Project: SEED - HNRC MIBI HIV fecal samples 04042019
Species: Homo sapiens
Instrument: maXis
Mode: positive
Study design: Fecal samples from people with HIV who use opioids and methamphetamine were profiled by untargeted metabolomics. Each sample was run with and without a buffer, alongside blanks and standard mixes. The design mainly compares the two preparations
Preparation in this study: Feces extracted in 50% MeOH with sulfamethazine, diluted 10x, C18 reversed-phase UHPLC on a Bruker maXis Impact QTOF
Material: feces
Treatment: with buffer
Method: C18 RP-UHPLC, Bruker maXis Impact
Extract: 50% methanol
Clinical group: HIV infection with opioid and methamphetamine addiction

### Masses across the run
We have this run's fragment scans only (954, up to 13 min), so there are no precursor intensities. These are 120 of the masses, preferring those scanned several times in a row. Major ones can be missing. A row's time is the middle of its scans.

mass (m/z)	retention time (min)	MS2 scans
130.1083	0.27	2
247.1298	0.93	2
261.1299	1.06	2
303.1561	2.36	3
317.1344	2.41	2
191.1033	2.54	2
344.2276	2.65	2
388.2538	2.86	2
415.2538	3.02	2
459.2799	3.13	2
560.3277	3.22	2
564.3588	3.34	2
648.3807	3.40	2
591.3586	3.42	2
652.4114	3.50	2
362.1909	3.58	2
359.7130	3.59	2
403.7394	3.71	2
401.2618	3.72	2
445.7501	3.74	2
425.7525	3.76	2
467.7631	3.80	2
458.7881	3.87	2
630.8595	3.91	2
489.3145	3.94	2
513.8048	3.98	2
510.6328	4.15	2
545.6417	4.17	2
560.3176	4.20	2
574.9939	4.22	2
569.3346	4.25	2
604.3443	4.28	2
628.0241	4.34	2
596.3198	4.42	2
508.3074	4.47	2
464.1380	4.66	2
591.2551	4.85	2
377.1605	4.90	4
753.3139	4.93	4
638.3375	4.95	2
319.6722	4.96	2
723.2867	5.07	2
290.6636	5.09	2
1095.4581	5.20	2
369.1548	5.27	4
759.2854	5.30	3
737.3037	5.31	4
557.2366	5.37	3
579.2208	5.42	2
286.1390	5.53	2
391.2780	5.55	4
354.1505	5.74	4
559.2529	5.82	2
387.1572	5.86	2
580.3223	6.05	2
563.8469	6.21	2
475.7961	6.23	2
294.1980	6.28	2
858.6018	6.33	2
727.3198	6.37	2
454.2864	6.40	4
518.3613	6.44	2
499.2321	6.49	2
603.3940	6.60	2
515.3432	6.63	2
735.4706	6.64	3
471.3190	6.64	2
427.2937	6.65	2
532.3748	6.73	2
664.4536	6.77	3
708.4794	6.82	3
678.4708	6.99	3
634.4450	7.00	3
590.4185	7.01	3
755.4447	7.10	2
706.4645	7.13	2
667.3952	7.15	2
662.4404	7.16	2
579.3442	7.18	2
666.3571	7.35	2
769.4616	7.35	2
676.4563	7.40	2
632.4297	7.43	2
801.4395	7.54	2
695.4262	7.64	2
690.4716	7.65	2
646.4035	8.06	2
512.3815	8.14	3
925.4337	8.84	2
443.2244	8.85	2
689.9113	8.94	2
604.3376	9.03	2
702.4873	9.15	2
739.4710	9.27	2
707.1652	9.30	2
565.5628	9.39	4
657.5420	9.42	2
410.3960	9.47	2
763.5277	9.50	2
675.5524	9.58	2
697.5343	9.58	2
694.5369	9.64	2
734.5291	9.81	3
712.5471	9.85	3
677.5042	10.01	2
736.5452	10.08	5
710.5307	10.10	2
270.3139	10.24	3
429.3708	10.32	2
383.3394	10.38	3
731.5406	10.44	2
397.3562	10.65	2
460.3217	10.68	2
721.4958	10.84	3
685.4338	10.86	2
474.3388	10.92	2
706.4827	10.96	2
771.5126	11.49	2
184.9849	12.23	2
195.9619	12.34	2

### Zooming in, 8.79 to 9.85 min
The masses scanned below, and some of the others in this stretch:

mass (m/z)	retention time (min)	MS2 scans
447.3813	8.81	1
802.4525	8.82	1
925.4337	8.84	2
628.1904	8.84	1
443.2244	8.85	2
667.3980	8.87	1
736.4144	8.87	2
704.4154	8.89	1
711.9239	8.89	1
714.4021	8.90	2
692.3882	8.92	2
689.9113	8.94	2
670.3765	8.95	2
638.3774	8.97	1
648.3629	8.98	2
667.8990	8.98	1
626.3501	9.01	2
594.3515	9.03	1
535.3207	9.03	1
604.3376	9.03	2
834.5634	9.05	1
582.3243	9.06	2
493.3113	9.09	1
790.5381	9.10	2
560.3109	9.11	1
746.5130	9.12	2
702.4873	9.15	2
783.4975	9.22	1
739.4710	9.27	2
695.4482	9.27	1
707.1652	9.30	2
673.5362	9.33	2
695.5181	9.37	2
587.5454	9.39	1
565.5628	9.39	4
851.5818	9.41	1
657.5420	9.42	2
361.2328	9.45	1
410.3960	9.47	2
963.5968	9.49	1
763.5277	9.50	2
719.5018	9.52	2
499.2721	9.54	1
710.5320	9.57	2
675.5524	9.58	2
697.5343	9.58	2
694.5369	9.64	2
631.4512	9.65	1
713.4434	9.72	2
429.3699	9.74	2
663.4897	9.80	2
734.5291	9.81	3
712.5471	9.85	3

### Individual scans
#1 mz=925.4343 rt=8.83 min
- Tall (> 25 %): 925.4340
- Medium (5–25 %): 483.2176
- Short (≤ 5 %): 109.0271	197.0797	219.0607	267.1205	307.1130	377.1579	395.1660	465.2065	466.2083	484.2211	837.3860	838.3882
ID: Likely formula C44H70O19 ([M+Na]+, ion C44H70NaO19+). (p = 0.83).
Ranked candidates for C44H70O19 [M+Na]+:
  24% CC(C)C(=O)OCC1OC(OC2(COC(=O)C(C)C)OC(COC(=O)C(C)C)C(OC(=O)C(C)C)C2OC(=O)C(C)C)C(OC(=O)C(C)C)C(OC(=O)C(C)C)C1OC(=O)C(C)C
  11% CCCC(=O)OCC1OC(OC2C(COC(=O)CCC)OC(COC(=O)CCC)(OC(=O)CCC)C2OC(=O)CCC)C(OC(=O)CCC)C(OC(=O)CCC)C1OC(=O)CCC
  8% CC(C)C(=O)OCC1OC(OC2C(COC(=O)C(C)C)OC(OC(=O)C(C)C)C(OC(=O)C(C)C)C2OC(=O)C(C)C)C(OC(=O)C(C)C)C(OC(=O)C(C)C)C1OC(=O)C(C)C
  7% CC(C)C(=O)OCC1OC(OC2OC(COC(=O)C(C)C)C(OC(=O)C(C)C)C(OC(=O)C(C)C)C2OC(=O)C(C)C)C(OC(=O)C(C)C)C(OC(=O)C(C)C)C1OC(=O)C(C)C
  7% CCCC(=O)OCC1OC(OC2(COC(=O)CCC)OC(COC(=O)CCC)C(OC(=O)CCC)C2OC(=O)CCC)C(OC(=O)CCC)C(OC(=O)CCC)C1OC(=O)CCC
  43% none of these

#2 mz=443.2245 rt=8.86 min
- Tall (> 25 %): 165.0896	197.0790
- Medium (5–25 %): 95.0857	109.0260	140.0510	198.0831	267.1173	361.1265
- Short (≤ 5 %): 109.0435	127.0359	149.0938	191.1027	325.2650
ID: Tentative composition C27H28FN4O+.

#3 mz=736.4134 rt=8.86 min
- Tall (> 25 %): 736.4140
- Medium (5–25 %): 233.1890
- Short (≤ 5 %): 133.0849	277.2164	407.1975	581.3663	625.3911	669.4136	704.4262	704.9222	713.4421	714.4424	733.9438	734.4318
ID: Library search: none. No confident formula.

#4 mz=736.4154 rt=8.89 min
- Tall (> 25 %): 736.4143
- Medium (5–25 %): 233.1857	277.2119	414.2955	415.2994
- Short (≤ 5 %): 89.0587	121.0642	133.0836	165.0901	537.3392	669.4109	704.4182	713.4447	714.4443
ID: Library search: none. No confident formula. Low-mass fragments fit 89.0587 C4H9O2+. Commonly read as 89.0587 (polyethylene glycol unit), though other structures fit.

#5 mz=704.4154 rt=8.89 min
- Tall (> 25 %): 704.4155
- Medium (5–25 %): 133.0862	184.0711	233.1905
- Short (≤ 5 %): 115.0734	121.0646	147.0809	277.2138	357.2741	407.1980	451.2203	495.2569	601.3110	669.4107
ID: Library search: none. No confident formula. Low-mass fragments fit 133.0862 C6H13O3+, 121.0646 C8H9O+. Commonly read as 133.0862 (polyethylene glycol unit), though other structures fit.

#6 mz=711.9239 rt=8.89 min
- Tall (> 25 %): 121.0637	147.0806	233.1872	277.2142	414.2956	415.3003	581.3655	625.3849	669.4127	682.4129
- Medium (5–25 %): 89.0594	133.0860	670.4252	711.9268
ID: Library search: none. No confident formula. Low-mass fragments fit 133.0860 C6H13O3+, 89.0594 C4H9O2+. Commonly read as 133.0860 (polyethylene glycol unit), 89.0594 (polyethylene glycol unit), though other structures fit.

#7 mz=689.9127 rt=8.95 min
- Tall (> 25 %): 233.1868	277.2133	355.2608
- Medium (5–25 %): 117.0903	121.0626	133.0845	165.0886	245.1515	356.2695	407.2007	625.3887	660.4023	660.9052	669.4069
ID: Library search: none. No confident formula.

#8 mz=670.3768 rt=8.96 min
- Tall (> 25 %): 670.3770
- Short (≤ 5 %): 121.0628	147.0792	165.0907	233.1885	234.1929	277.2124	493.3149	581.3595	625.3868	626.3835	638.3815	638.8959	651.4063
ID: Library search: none. No confident formula. Neutral losses: CO2 to 626.3835.

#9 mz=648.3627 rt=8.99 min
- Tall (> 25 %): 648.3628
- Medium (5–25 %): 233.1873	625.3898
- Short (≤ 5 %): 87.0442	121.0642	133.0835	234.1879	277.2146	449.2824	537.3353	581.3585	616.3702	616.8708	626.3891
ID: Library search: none. No confident formula. Low-mass fragments fit 87.0442 C4H7O2+.

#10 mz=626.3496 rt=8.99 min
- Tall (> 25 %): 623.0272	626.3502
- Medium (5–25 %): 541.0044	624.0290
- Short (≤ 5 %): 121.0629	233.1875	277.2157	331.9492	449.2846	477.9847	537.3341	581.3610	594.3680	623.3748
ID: Tentative composition C32H52NO11+. This scan alone may not settle the call.

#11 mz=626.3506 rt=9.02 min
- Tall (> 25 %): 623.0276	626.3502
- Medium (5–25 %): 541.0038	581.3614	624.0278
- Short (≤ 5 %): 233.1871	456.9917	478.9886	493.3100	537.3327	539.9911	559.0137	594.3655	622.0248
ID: Tentative composition C32H52NO11+. This scan alone may not settle the call.

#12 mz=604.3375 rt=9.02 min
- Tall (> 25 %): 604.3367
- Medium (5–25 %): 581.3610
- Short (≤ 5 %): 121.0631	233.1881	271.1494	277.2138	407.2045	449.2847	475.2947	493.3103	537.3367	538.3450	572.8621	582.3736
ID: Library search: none. No confident formula. Neutral losses: C5H7NO3 to 475.2947.

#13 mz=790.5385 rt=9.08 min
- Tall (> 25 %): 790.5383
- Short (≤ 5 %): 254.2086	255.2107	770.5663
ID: Tentative composition C45H77NO8P+. This scan alone may not settle the call.

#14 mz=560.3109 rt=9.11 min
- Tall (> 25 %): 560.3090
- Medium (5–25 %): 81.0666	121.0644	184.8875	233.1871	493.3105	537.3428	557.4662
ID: Tentative composition C33H42N3O5+.

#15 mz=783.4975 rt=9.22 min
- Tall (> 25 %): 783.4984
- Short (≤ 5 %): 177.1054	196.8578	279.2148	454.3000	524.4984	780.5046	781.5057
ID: Tentative composition C44H72NaO10+. This scan alone may not settle the call.

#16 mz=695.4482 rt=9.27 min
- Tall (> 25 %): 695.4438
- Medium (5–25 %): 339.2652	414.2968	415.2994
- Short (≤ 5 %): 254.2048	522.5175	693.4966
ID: Tentative composition C40H64NaO8+. (p = 0.71)

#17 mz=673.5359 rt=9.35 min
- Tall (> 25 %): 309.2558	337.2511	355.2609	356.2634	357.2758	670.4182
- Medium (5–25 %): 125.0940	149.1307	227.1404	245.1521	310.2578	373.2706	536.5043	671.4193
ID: Likely CCCCCCCCC=CCCCCCCCC(=O)OC1CCC2(C)C(C1)CC(O)C1C2CC(O)C2(C)C(C(C)CCC(=O)O)CCC12 or a close isomer (C42H72O6, [M+H]+). (p = 0.70) Likely class: Steroids and steroid derivatives. This scan alone may not settle the call.

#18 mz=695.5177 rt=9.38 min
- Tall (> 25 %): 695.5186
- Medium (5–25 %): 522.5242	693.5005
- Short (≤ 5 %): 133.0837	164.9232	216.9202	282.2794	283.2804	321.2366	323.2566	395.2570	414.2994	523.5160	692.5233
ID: Comes out with scan 17, and together they fit one molecule, C42H72O6, as [M+H]+ there and [M+Na]+ here. That would make the ion C42H72NaO6+.

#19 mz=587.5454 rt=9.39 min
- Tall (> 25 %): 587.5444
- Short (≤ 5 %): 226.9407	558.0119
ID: Tentative composition C36H72N2NaO2+. Another ion of the same compound would help confirm this.

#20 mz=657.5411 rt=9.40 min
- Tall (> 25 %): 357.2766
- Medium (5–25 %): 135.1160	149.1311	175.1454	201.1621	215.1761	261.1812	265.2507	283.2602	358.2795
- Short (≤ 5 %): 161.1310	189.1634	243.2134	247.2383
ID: Likely formula C42H72O5 ([M+H]+, ion C42H73O5+). (p = 0.81) Likely class: Steroids and steroid derivatives.

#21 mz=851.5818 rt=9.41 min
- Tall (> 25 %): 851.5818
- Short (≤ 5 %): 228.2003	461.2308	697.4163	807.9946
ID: Tentative composition C46H84NaO12+. Another ion of the same compound would help confirm this.

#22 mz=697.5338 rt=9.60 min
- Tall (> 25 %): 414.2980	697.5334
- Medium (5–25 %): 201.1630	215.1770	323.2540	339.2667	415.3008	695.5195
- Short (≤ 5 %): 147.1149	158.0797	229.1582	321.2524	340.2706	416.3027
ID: Tentative composition C42H74NaO6+. This scan alone may not settle the call. (p = 0.54)

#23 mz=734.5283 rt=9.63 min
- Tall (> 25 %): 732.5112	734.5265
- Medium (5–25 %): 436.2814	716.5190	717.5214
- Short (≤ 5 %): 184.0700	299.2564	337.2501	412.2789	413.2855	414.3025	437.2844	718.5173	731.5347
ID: Tentative composition C44H73NNaO6+.

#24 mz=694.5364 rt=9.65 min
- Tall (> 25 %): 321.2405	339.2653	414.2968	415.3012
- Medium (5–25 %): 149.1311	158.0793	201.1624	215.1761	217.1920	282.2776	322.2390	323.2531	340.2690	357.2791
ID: [M+H-H2O]+ of C44H73NO6; a weak lead is CCCCCC=CCC=CCCCCCCCC(=O)OC1CCC2(C)C(CCC3C2CC(O)C2(C)C(C(C)CCC(=O)NCC(=O)O)CCC32)C1 or something close to it. This scan alone may not settle the call. (p = 0.53)

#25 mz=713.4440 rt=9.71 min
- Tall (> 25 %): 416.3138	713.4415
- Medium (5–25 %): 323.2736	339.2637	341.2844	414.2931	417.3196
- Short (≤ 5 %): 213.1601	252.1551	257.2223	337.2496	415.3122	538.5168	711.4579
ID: Tentative composition C36H66NaO12+. Another ion of the same compound would help confirm this. (p = 0.66)

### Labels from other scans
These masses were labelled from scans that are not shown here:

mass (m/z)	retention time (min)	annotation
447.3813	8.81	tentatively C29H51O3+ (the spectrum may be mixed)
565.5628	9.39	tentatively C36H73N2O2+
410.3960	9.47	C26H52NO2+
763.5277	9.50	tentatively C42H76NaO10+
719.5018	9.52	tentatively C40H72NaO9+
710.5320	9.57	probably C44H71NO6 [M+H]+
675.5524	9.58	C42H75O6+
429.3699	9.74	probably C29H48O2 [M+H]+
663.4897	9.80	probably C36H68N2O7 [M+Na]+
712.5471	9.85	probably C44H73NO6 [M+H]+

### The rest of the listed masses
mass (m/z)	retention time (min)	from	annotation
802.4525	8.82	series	probably a PEG-type polymer or detergent, one of a series with steps of C2H4O
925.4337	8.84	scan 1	probably C44H70O19 [M+Na]+
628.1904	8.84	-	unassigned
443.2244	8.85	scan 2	tentatively C27H28FN4O+
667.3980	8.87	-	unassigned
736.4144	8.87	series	probably a PEG-type polymer or detergent, one of a series with steps of C2H4O
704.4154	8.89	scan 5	unassigned
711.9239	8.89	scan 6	unassigned
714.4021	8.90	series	probably a PEG-type polymer or detergent, one of a series with steps of C2H4O
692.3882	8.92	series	probably a PEG-type polymer or detergent, one of a series with steps of C2H4O
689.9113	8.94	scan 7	unassigned
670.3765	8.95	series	probably a PEG-type polymer or detergent, one of a series with steps of C2H4O
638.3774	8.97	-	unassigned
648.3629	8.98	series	probably a PEG-type polymer or detergent, one of a series with steps of C2H4O
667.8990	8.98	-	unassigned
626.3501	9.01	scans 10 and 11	tentatively C32H52NO11+, in a PEG-type series, so probably a contaminant
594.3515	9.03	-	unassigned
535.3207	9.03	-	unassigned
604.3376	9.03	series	probably a PEG-type polymer or detergent, one of a series with steps of C2H4O
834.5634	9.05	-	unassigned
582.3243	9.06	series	probably a PEG-type polymer or detergent, one of a series with steps of C2H4O
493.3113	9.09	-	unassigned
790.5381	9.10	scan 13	tentatively C45H77NO8P+
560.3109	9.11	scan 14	tentatively C33H42N3O5+
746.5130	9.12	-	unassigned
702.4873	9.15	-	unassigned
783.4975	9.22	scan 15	tentatively C44H72NaO10+
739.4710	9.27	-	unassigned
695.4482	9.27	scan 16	tentatively C40H64NaO8+
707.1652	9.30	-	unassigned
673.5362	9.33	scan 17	likely CCCCCCCCC=CCCCCCCCC(=O)OC1CCC2(C)C(C1)CC(O)C1C2CC(O)C2(C)C(C(C)CCC(=O)O)CCC12 or an isomer, C42H72O6 [M+H]+
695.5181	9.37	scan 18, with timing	probably [M+Na]+ of the molecule that gives 673.5362 (C42H72O6)
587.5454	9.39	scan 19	tentatively C36H72N2NaO2+
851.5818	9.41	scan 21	tentatively C46H84NaO12+
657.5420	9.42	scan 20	probably C42H72O5 [M+H]+
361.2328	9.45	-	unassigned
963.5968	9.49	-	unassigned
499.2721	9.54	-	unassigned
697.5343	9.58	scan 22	tentatively C42H74NaO6+
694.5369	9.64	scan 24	tentatively CCCCCC=CCC=CCCCCCCCC(=O)OC1CCC2(C)C(CCC3C2CC(O)C2(C)C(C(C)CCC(=O)NCC(=O)O)CCC32)C1 or an isomer, C44H73NO6 [M+H-H2O]+
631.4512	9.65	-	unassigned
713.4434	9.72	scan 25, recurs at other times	tentatively C36H66NaO12+ (perhaps background, or a peak's tail)
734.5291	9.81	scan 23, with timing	probably [M+Na]+ of the molecule that gives 712.5471 (C44H73NO6)

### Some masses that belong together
- At 9.33 min, 2 masses probably come from one molecule, likely CCCCCCCCC=CCCCCCCCC(=O)OC1CCC2(C)C(C1)CC(O)C1C2CC(O)C2(C)C(C(C)CCC(=O)O)CCC12 or an isomer (C42H72O6): 673.5362 [M+H]+ and 695.5181 [M+Na]+.
- At 9.85 min, 2 masses probably come from one molecule, C44H73NO6: 712.5471 [M+H]+ and 734.5291 [M+Na]+.